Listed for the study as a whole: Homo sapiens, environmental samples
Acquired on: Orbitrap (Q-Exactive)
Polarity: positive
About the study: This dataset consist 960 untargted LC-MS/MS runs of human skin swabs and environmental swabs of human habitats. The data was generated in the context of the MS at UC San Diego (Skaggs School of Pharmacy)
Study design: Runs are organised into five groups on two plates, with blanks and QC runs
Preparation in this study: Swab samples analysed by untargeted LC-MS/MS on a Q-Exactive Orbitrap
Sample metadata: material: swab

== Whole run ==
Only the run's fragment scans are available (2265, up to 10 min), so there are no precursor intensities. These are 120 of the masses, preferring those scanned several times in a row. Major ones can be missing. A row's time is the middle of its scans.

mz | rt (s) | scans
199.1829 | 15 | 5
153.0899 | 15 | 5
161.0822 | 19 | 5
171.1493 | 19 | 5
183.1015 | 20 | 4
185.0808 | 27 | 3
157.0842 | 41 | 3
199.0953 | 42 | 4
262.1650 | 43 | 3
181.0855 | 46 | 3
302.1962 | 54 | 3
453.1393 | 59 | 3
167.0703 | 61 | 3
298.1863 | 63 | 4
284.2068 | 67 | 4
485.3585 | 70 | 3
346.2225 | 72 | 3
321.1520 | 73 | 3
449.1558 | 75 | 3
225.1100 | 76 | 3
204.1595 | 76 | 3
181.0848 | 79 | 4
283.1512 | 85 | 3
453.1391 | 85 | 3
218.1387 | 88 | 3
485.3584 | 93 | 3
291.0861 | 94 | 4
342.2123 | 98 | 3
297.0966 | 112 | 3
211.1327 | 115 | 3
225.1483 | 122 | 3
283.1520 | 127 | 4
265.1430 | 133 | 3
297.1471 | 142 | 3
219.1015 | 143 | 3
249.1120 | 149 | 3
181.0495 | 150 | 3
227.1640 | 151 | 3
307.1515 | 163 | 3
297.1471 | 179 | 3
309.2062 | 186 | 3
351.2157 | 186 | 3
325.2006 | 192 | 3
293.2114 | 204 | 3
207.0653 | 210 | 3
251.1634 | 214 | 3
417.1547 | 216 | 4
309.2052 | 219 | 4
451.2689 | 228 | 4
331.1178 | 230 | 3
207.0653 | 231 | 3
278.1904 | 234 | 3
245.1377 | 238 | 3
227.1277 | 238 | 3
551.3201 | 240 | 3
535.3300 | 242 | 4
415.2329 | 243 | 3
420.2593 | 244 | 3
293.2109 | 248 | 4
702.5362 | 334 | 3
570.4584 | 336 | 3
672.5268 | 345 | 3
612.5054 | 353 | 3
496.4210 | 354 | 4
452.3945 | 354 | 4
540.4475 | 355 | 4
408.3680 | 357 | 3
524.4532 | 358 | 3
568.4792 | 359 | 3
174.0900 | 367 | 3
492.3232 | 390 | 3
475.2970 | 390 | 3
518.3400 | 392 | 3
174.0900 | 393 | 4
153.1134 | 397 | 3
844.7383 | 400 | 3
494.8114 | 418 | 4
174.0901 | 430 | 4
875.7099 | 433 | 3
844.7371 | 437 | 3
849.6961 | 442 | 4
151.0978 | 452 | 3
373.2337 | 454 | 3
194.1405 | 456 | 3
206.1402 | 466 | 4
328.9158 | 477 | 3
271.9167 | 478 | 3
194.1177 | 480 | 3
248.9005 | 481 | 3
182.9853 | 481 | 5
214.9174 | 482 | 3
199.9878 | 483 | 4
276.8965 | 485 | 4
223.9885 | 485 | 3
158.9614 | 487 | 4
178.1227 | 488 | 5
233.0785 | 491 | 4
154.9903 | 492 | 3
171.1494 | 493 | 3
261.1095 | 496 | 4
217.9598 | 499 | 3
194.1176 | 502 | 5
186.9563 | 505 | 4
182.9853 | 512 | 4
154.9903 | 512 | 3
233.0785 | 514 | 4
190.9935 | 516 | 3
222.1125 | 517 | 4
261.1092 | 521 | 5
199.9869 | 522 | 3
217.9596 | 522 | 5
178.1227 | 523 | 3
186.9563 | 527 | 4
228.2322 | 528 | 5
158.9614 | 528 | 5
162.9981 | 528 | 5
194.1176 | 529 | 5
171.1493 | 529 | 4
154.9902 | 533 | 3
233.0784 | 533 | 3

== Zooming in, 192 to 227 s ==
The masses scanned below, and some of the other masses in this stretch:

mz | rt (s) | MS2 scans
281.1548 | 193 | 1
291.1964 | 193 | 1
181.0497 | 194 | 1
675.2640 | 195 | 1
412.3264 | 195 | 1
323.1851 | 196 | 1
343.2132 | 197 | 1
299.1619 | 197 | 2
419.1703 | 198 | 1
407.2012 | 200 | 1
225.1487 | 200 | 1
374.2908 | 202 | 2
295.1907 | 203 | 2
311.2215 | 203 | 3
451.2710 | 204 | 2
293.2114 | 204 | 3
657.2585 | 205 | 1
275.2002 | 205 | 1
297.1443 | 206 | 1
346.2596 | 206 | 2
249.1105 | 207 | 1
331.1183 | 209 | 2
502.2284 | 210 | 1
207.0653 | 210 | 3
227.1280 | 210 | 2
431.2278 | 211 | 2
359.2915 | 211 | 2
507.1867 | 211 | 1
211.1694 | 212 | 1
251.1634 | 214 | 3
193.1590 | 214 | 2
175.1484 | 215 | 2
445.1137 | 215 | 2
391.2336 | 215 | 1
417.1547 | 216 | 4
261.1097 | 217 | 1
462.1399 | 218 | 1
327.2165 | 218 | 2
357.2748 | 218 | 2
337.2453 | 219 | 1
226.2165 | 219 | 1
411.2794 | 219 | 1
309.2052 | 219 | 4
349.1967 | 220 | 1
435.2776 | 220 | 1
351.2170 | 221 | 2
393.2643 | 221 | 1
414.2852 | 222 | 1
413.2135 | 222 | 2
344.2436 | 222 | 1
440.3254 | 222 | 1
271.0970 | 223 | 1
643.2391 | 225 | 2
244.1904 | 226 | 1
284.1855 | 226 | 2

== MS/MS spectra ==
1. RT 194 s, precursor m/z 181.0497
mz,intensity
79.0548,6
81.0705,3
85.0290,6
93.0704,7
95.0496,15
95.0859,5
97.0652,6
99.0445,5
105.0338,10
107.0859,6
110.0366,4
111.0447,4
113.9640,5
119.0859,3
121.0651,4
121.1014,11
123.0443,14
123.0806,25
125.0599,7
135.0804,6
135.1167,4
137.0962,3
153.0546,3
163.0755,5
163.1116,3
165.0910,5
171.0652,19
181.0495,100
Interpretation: Composition C9H9O4+; not identified further.

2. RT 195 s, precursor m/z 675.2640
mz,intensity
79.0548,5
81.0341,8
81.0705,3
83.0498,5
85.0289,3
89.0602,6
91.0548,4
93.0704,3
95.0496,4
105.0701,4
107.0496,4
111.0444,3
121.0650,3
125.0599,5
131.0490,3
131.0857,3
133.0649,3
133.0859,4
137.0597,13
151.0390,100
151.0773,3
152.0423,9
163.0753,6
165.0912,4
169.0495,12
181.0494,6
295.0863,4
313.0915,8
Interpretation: [M+H]+ of C34H42O14; a weak lead is COc1cc(CC(CO)C(CO)Cc2ccc(OC3OC(COC(=O)c4ccc(O)c(OC)c4)C(O)C(O)C3O)c(OC)c2)ccc1O or something close to it.
Peak assignments:
79.0548 = C6H7+
81.0341 = C5H5O+
83.0498 = C5H7O+
89.0602 = C4H9O2+
95.0496 = C6H7O+
125.0599 = C7H9O2+
137.0597 = C8H9O2+
151.0390 = C8H7O3+
163.0753 = C10H11O2+
165.0912 = C10H13O2+
169.0495 = C8H9O4+
181.0494 = C9H9O4+
313.0915 = C14H17O8+
Chance of each structure for C34H42O14 [M+H]+:
COc1cc(CC(CO)C(CO)Cc2ccc(OC3OC(COC(=O)c4ccc(O)c(OC)c4)C(O)C(O)C3O)c(OC)c2)ccc1O 0.41
none of these 0.59

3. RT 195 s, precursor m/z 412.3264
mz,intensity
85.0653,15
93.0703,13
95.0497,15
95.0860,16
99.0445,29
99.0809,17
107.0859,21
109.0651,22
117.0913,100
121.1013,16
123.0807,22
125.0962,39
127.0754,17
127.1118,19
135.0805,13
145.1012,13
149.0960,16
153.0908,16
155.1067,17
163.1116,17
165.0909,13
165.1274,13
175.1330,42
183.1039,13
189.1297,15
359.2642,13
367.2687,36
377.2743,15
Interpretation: Ion formula probably C20H46NO7+.
Peak assignments:
85.0653 = C5H9O+
93.0703 = C7H9+
95.0497 = C6H7O+
95.0860 = C7H11+
99.0445 = C5H7O2+
99.0809 = C6H11O+
107.0859 = C8H11+
109.0651 = C7H9O+
117.0913 = C6H13O2+
121.1013 = C9H13+
123.0807 = C8H11O+
125.0962 = C8H13O+
127.0754 = C7H11O2+
127.1118 = C8H15O+
135.0805 = C9H11O+
145.1012 = C11H13+
149.0960 = C10H13O+
153.0908 = C9H13O2+
155.1067 = C9H15O2+
163.1116 = C11H15O+
165.0909 = C10H13O2+
165.1274 = C11H17O+
175.1330 = C9H19O3+
367.2687 = C18H39O7+ (loss of C2H7N)
Chance of each structure for C20H42O7 [M+NH4]+:
CCOCC(C)OCC(C)OCC(C)OCC(C)OCC(C)OCC(C)O 0.21
CCOC(C)COC(C)COC(C)COC(C)COC(C)COC(C)CO 0.09
none of these 0.70

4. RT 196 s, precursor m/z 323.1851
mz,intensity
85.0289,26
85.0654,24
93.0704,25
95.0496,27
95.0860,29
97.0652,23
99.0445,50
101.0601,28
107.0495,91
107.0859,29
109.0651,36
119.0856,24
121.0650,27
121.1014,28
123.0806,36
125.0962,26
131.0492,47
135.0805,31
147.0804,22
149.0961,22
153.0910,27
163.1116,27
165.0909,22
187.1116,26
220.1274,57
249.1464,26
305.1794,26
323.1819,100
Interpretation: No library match. Formula: undetermined. Low-mass fragments fit 149.0961 C10H13O+, 135.0805 C9H11O+, 125.0962 C8H13O+, 123.0806 C8H11O+, 121.1014 C9H13+, 121.0650 C8H9O+, 119.0856 C9H11+, 109.0651 C7H9O+, 107.0859 C8H11+, 107.0495 C7H7O+, 101.0601 C5H9O2+, 99.0445 C5H7O2+, 97.0652 C6H9O+, 95.0860 C7H11+, 95.0496 C6H7O+, 93.0704 C7H9+, 85.0654 C5H9O+, 85.0289 C4H5O2+.

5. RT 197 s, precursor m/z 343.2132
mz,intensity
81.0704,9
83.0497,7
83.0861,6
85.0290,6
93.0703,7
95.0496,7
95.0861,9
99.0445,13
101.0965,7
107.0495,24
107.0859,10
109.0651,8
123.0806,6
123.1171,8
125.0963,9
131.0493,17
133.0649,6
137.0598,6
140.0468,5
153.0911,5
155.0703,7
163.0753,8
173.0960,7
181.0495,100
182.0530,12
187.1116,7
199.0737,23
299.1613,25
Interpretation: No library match. Formula: undetermined. Low-mass fragments fit 155.0703 C8H11O3+, 125.0963 C8H13O+, 123.1171 C9H15+, 123.0806 C8H11O+, 109.0651 C7H9O+, 107.0859 C8H11+, 107.0495 C7H7O+, 101.0965 C6H13O+, 99.0445 C5H7O2+, 95.0861 C7H11+, 95.0496 C6H7O+, 93.0703 C7H9+, 85.0290 C4H5O2+, 83.0861 C6H11+, 83.0497 C5H7O+, 81.0704 C6H9+.

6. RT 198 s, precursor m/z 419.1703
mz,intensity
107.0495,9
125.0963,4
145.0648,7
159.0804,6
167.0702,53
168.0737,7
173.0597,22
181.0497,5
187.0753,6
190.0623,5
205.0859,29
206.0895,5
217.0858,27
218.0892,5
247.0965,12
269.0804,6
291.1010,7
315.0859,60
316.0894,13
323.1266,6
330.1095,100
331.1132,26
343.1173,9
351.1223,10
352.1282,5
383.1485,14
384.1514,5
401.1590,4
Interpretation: [M+H]+ of C22H26O8; probably syringaresinol, COc1cc(C2OCC3C(c4cc(OC)c(O)c(OC)c4)OCC23)cc(OC)c1O or a near isomer.
Peak assignments:
107.0495 = C7H7O+
125.0963 = C8H13O+
145.0648 = C10H9O+
159.0804 = C11H11O+
167.0702 = C9H11O3+
173.0597 = C11H9O2+
181.0497 = C9H9O4+
187.0753 = C12H11O2+
205.0859 = C12H13O3+
217.0858 = C13H13O3+
247.0965 = C14H15O4+ (loss of C8H12O4)
269.0804 = C16H13O4+ (loss of C6H14O4)
291.1010 = C19H15O3+
315.0859 = C17H15O6+ (loss of C5H12O2)
330.1095 = C18H18O6+•
343.1173 = C19H19O6+ (loss of C3H8O2)
351.1223 = C21H19O5+
383.1485 = C22H23O6+ (loss of 2 H2O)
401.1590 = C22H25O7+ (loss of H2O)
Chance of each structure for C22H26O8 [M+H]+:
syringaresinol, COc1cc(C2OCC3C(c4cc(OC)c(O)c(OC)c4)OCC23)cc(OC)c1O 0.33
none of these 0.67

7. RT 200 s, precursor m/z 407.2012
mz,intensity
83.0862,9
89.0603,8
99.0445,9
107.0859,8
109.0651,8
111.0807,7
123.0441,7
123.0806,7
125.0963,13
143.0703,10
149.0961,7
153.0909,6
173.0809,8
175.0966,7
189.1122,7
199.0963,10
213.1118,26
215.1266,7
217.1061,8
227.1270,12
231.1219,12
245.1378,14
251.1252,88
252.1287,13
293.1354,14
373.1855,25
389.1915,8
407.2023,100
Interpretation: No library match. Formula: undetermined. Low-mass fragments fit 149.0961 C10H13O+, 143.0703 C7H11O3+, 125.0963 C8H13O+, 123.0806 C8H11O+, 123.0441 C7H7O2+, 111.0807 C7H11O+, 109.0651 C7H9O+, 107.0859 C8H11+, 99.0445 C5H7O2+, 89.0603 C4H9O2+, 83.0862 C6H11+.

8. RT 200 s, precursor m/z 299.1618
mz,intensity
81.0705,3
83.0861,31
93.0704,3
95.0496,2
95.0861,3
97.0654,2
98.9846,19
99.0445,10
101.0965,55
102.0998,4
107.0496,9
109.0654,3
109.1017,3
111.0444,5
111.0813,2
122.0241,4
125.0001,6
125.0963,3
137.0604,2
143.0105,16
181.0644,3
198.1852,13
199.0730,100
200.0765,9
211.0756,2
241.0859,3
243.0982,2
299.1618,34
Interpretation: Tentatively Bis(2-butoxyethyl) hydrogen phosphate, CCCCOCCOP(=O)(O)OCCOCCCC (C12H27O6P, [M+H]+). Likely class: Organic phosphoric acids and derivatives.
Peak assignments:
83.0861 = C6H11+
98.9846 = H4O4P+
99.0445 = C5H7O2+
101.0965 = C6H13O+ (loss of C6H15O5P)
107.0496 = C7H7O+
111.0444 = C6H7O2+
125.0001 = C2H6O4P+ (loss of C10H22O2)
143.0105 = C2H8O5P+ (loss of C10H20O)
199.0730 = C6H16O5P+ (loss of C6H12O)
299.1618 = C12H28O6P+ precursor
Chance of each structure for C12H27O6P [M+H]+:
Bis(2-butoxyethyl) hydrogen phosphate, CCCCOCCOP(=O)(O)OCCOCCCC 0.57
none of these 0.43

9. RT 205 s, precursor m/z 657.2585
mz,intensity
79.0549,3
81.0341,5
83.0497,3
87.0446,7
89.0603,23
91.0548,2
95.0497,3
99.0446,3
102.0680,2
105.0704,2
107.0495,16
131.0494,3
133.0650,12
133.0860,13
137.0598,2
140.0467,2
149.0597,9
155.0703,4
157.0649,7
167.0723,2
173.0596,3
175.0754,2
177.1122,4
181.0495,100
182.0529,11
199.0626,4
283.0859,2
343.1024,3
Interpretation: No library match. Formula: undetermined. Low-mass fragments fit 133.0860 C6H13O3+, 107.0495 C7H7O+, 89.0603 C4H9O2+, 87.0446 C4H7O2+. Commonly read as 89.0603 (polyethylene glycol unit), though other structures fit.

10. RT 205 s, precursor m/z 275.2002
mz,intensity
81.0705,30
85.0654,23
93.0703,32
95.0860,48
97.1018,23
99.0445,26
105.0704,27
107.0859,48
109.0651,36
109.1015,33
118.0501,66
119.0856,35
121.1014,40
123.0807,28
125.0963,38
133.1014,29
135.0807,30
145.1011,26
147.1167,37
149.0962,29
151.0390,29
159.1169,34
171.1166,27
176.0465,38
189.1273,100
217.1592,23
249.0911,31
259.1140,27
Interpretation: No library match. Formula: undetermined. Low-mass fragments fit 171.1166 C13H15+, 159.1169 C12H15+, 149.0962 C10H13O+, 147.1167 C11H15+, 145.1011 C11H13+, 135.0807 C9H11O+, 133.1014 C10H13+, 125.0963 C8H13O+, 123.0807 C8H11O+, 121.1014 C9H13+, 119.0856 C9H11+, 109.1015 C8H13+, 109.0651 C7H9O+, 107.0859 C8H11+, 105.0704 C8H9+, 99.0445 C5H7O2+, 97.1018 C7H13+, 95.0860 C7H11+, 93.0703 C7H9+, 85.0654 C5H9O+, 81.0705 C6H9+.

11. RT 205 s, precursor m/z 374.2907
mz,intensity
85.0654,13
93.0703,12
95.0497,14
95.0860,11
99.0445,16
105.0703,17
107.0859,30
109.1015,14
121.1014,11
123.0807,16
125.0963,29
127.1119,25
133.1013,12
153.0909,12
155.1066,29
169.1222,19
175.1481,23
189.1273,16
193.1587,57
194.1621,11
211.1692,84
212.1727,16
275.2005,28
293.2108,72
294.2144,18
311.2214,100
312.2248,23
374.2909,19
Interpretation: Ion formula probably C20H40NO5+. A better scan would help confirm this.
Peak assignments:
85.0654 = C5H9O+
93.0703 = C7H9+
95.0497 = C6H7O+
95.0860 = C7H11+
99.0445 = C5H7O2+
105.0703 = C8H9+
107.0859 = C8H11+
109.1015 = C8H13+
121.1014 = C9H13+
123.0807 = C8H11O+
125.0963 = C8H13O+
127.1119 = C8H15O+
133.1013 = C10H13+
153.0909 = C9H13O2+
155.1066 = C9H15O2+
169.1222 = C10H17O2+
175.1481 = C13H19+
189.1273 = C13H17O+
193.1587 = C13H21O+
211.1692 = C13H23O2+ (loss of C7H17NO3)
275.2005 = C18H27O2+
293.2108 = C18H29O3+
311.2214 = C18H31O4+
374.2909 = C20H40NO5+ precursor

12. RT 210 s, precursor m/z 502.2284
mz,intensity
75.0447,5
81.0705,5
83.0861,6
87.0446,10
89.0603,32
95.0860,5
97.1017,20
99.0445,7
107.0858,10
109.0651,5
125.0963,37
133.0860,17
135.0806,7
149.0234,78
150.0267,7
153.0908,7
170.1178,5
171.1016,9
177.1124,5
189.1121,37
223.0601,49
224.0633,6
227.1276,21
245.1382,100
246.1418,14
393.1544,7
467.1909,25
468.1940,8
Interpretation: Ion C23H36NO11+, likely [M+NH4]+ of C23H32O11; structure open.
Peak assignments:
75.0447 = C3H7O2+
81.0705 = C6H9+
83.0861 = C6H11+
87.0446 = C4H7O2+
89.0603 = C4H9O2+
95.0860 = C7H11+
97.1017 = C7H13+
99.0445 = C5H7O2+
107.0858 = C8H11+
109.0651 = C7H9O+
125.0963 = C8H13O+
133.0860 = C6H13O3+
135.0806 = C9H11O+
149.0234 = C8H5O3+
153.0908 = C9H13O2+
170.1178 = C9H16NO2+
171.1016 = C9H15O3+
177.1124 = C8H17O4+
189.1121 = C9H17O4+
223.0601 = C11H11O5+
227.1276 = C12H19O4+
245.1382 = C12H21O5+
393.1544 = C20H25O8+
467.1909 = C23H31O10+ (loss of H2O + NH3)

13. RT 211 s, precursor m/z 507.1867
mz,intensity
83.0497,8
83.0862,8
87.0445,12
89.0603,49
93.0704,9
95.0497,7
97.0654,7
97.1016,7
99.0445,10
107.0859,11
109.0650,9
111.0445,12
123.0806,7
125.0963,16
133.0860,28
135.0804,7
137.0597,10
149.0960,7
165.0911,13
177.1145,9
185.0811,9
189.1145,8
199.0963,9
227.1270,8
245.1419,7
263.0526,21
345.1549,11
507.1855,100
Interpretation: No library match. Formula: undetermined. Low-mass fragments fit 149.0960 C10H13O+, 135.0804 C9H11O+, 133.0860 C6H13O3+, 125.0963 C8H13O+, 123.0806 C8H11O+, 111.0445 C6H7O2+, 109.0650 C7H9O+, 107.0859 C8H11+, 99.0445 C5H7O2+, 97.1016 C7H13+, 97.0654 C6H9O+, 95.0497 C6H7O+, 93.0704 C7H9+, 89.0603 C4H9O2+, 87.0445 C4H7O2+, 83.0862 C6H11+, 83.0497 C5H7O+. Commonly read as 133.0860 (polyethylene glycol unit), 89.0603 (polyethylene glycol unit), though other structures fit.

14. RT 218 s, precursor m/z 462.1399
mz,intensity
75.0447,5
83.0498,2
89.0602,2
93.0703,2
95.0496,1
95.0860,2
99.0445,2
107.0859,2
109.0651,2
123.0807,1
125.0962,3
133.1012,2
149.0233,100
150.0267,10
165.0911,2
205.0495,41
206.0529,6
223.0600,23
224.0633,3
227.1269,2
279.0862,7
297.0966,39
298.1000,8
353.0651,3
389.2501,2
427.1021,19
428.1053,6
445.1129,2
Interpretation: Ion C22H24NO10+, likely [M+NH4]+ of C22H20O10; structure open.
Peak assignments:
75.0447 = C3H7O2+
149.0233 = C8H5O3+
205.0495 = C11H9O4+
223.0600 = C11H11O5+
279.0862 = C14H15O6+ (loss of C8H9NO4)
297.0966 = C14H17O7+ (loss of C8H7NO3)
427.1021 = C22H19O9+ (loss of H2O + NH3)

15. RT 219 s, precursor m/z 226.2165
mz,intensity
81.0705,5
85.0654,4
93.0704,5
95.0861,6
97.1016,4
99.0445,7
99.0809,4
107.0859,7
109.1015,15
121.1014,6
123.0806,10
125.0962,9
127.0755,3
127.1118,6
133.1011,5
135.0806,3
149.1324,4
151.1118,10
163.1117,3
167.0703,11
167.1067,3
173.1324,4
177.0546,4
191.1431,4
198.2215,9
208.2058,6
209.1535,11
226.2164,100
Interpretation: Ion formula probably C14H28NO+.
Peak assignments:
81.0705 = C6H9+ (loss of C8H19NO)
85.0654 = C5H9O+ (loss of C9H19N)
93.0704 = C7H9+
95.0861 = C7H11+ (loss of C7H17NO)
97.1016 = C7H13+ (loss of C7H15NO)
99.0809 = C6H11O+ (loss of C8H17N)
107.0859 = C8H11+
109.1015 = C8H13+ (loss of C6H15NO)
121.1014 = C9H13+
123.0806 = C8H11O+
125.0962 = C8H13O+ (loss of C6H15N)
127.1118 = C8H15O+ (loss of C6H13N)
149.1324 = C11H17+
198.2215 = C13H28N+ (loss of CO)
208.2058 = C14H26N+ (loss of H2O)
226.2164 = C14H28NO+ precursor

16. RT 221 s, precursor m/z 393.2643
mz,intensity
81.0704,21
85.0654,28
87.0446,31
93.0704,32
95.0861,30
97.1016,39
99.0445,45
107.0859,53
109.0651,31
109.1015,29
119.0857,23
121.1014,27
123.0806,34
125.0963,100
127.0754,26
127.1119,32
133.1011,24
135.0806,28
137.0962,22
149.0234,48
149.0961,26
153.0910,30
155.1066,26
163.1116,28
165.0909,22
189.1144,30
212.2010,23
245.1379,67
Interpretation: Ion formula probably C23H37O5+. A better scan would help confirm this.
Peak assignments:
81.0704 = C6H9+
85.0654 = C5H9O+
87.0446 = C4H7O2+
93.0704 = C7H9+
95.0861 = C7H11+
97.1016 = C7H13+
99.0445 = C5H7O2+
107.0859 = C8H11+
109.0651 = C7H9O+
109.1015 = C8H13+
119.0857 = C9H11+
121.1014 = C9H13+
123.0806 = C8H11O+
125.0963 = C8H13O+
127.0754 = C7H11O2+
127.1119 = C8H15O+
133.1011 = C10H13+
135.0806 = C9H11O+
137.0962 = C9H13O+
149.0234 = C8H5O3+
149.0961 = C10H13O+
153.0910 = C9H13O2+
155.1066 = C9H15O2+
163.1116 = C11H15O+
165.0909 = C10H13O2+
245.1379 = C12H21O5+ (loss of C11H16)

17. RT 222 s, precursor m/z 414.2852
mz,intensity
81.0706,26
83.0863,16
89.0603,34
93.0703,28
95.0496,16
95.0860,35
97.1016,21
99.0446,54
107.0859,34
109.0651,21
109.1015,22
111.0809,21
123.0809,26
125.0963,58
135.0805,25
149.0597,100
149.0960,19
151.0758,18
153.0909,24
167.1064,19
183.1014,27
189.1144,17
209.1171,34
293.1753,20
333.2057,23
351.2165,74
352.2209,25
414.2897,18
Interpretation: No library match. Formula: undetermined. Low-mass fragments fit 151.0758 C9H11O2+, 149.0960 C10H13O+, 135.0805 C9H11O+, 125.0963 C8H13O+, 123.0809 C8H11O+, 111.0809 C7H11O+, 109.1015 C8H13+, 109.0651 C7H9O+, 107.0859 C8H11+, 99.0446 C5H7O2+, 97.1016 C7H13+, 95.0860 C7H11+, 95.0496 C6H7O+, 93.0703 C7H9+, 89.0603 C4H9O2+, 83.0863 C6H11+, 81.0706 C6H9+. Commonly read as 89.0603 (polyethylene glycol unit), though other structures fit.

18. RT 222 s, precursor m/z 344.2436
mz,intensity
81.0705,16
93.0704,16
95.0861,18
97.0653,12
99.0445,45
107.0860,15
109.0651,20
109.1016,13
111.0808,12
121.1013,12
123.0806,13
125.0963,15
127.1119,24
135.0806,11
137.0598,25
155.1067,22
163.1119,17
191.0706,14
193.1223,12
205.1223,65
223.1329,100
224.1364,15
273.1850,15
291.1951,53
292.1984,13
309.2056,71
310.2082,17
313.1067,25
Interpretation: Ion C18H34NO5+, likely [M+NH4]+ of C18H30O5; structure open.
Peak assignments:
81.0705 = C6H9+
93.0704 = C7H9+
95.0861 = C7H11+
97.0653 = C6H9O+
99.0445 = C5H7O2+
107.0860 = C8H11+
109.0651 = C7H9O+
109.1016 = C8H13+
111.0808 = C7H11O+
121.1013 = C9H13+
123.0806 = C8H11O+
125.0963 = C8H13O+
127.1119 = C8H15O+
135.0806 = C9H11O+
137.0598 = C8H9O2+
155.1067 = C9H15O2+ (loss of C9H19NO3)
163.1119 = C11H15O+
273.1850 = C18H25O2+
291.1951 = C18H27O3+ (loss of 2 H2O + NH3)
309.2056 = C18H29O4+ (loss of H2O + NH3)

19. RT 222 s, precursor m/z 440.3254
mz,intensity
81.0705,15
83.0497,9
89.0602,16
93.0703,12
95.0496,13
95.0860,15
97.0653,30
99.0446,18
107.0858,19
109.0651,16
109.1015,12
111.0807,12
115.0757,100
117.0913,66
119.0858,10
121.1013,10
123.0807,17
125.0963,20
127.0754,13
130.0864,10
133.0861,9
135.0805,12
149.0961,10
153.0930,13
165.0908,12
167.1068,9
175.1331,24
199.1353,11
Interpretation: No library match. Formula: undetermined. Low-mass fragments fit 149.0961 C10H13O+, 135.0805 C9H11O+, 133.0861 C6H13O3+, 130.0864 C6H12NO2+, 127.0754 C7H11O2+, 125.0963 C8H13O+, 123.0807 C8H11O+, 121.1013 C9H13+, 119.0858 C9H11+, 117.0913 C6H13O2+, 115.0757 C6H11O2+, 111.0807 C7H11O+, 109.1015 C8H13+, 109.0651 C7H9O+, 107.0858 C8H11+, 99.0446 C5H7O2+, 97.0653 C6H9O+, 95.0860 C7H11+, 95.0496 C6H7O+, 93.0703 C7H9+, 89.0602 C4H9O2+, 83.0497 C5H7O+, 81.0705 C6H9+. Commonly read as 89.0602 (polyethylene glycol unit), though other structures fit.

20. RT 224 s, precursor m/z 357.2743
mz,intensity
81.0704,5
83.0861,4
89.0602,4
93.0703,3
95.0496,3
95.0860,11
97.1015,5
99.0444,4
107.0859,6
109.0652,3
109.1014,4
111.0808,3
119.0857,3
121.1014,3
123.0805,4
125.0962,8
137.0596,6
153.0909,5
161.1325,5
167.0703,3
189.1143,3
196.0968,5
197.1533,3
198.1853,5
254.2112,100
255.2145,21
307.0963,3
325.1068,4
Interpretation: Ion formula probably C19H37N2O4+.
Peak assignments:
81.0704 = C6H9+
83.0861 = C6H11+
95.0860 = C7H11+
97.1015 = C7H13+
99.0444 = C5H7O2+
107.0859 = C8H11+
109.1014 = C8H13+
123.0805 = C8H11O+
125.0962 = C8H13O+
137.0596 = C8H9O2+
153.0909 = C9H13O2+
161.1325 = C12H17+
196.0968 = C10H14NO3+
198.1853 = C12H24NO+ (loss of C7H13NO3)
254.2112 = C15H28NO2+ (loss of C4H9NO2)
Chance of each structure for C19H36N2O4 [M+H]+:
CCCCCCCC(=O)CCCC(=O)NCCC[N+](C)(C)CC(=O)[O-] (in silico) 0.11
none of these 0.89

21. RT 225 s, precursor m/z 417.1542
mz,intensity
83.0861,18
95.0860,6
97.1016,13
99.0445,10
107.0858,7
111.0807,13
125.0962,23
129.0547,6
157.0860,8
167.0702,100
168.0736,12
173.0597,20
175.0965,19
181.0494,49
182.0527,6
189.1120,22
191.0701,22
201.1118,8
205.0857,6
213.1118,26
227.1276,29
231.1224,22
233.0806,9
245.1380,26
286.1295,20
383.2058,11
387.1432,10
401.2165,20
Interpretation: Ion formula probably C22H25O8+.
Peak assignments:
83.0861 = C6H11+
95.0860 = C7H11+
97.1016 = C7H13+
99.0445 = C5H7O2+
107.0858 = C8H11+
111.0807 = C7H11O+
125.0962 = C8H13O+
129.0547 = C6H9O3+
157.0860 = C8H13O3+
167.0702 = C9H11O3+
173.0597 = C11H9O2+
175.0965 = C8H15O4+
181.0494 = C9H9O4+
189.1120 = C9H17O4+
191.0701 = C11H11O3+
201.1118 = C10H17O4+
205.0857 = C12H13O3+
213.1118 = C11H17O4+
227.1276 = C12H19O4+ (loss of C10H6O4)
231.1224 = C11H19O5+ (loss of C11H6O3)
233.0806 = C13H13O4+ (loss of C9H12O4)
387.1432 = C21H23O7+ (loss of CH2O)

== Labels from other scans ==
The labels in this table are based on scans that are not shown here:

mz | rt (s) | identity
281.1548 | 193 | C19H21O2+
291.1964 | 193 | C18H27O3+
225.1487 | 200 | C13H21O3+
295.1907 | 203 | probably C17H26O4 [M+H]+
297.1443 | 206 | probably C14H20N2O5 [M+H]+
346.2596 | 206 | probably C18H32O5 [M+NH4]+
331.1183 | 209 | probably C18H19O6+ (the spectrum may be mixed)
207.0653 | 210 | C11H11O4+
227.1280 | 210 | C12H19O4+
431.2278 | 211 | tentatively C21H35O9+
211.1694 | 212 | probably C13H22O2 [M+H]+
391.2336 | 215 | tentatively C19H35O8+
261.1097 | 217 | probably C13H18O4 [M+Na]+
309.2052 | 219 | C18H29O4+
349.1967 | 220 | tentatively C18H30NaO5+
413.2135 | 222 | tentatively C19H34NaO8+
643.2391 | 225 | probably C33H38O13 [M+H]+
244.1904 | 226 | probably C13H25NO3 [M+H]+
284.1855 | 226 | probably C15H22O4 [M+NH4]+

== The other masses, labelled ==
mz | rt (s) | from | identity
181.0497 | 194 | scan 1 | probably C9H9O4+
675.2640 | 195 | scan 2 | tentatively COc1cc(CC(CO)C(CO)Cc2ccc(OC3OC(COC(=O)c4ccc(O)c(OC)c4)C(O)C(O)C3O)c(OC)c2)ccc1O or an isomer, C34H42O14 [M+H]+
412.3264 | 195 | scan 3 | tentatively C20H46NO7+
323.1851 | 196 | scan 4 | unlabelled
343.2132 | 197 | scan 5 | unlabelled
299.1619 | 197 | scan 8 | tentatively Bis(2-butoxyethyl) hydrogen phosphate, C12H27O6P [M+H]+, usually a lab contaminant
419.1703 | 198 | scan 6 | likely syringaresinol or an isomer, C22H26O8 [M+H]+
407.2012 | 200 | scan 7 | unlabelled
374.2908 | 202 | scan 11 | tentatively C20H40NO5+
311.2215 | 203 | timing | probably [M+H-H2O]+ of the molecule that gives 346.2596 (C18H32O5)
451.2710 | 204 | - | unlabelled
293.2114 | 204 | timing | probably [M+H-2H2O]+ of the molecule that gives 346.2596 (C18H32O5)
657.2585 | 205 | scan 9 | unlabelled
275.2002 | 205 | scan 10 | unlabelled
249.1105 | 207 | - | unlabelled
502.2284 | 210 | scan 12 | probably C23H32O11 [M+NH4]+
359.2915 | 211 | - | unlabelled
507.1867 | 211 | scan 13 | unlabelled
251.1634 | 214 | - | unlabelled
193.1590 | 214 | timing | probably [M+H-H2O]+ of the molecule that gives 211.1694 (C13H22O2)
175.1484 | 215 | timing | probably [M+H-2H2O]+ of the molecule that gives 211.1694 (C13H22O2)
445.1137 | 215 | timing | probably [M+H]+ of the molecule that gives 462.1399 (C22H20O10)
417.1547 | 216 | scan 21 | tentatively C22H25O8+
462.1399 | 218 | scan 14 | probably C22H20O10 [M+NH4]+
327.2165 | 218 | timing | probably [M+H]+ of the molecule that gives 344.2436 (C18H30O5)
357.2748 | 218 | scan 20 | tentatively C19H37N2O4+
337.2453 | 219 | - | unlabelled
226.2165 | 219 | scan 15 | tentatively C14H28NO+
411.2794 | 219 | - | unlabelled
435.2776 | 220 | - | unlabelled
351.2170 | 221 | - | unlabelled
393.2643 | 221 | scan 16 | tentatively C23H37O5+
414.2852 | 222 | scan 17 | unlabelled
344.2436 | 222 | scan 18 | probably C18H30O5 [M+NH4]+
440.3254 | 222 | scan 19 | unlabelled
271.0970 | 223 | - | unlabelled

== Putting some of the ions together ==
- At 206 s, 3 masses probably come from one molecule, C18H32O5: 346.2596 [M+NH4]+, 311.2215 [M+H-H2O]+ and 293.2114 [M+H-2H2O]+.
- At 212 s, 3 masses probably come from one molecule, C13H22O2: 211.1694 [M+H]+, 193.1590 [M+H-H2O]+ and 175.1484 [M+H-2H2O]+.
- At 218 s, 2 masses probably come from one molecule, C22H20O10: 462.1399 [M+NH4]+ and 445.1137 [M+H]+.
- At 222 s, 2 masses probably come from one molecule, C18H30O5: 344.2436 [M+NH4]+ and 327.2165 [M+H]+.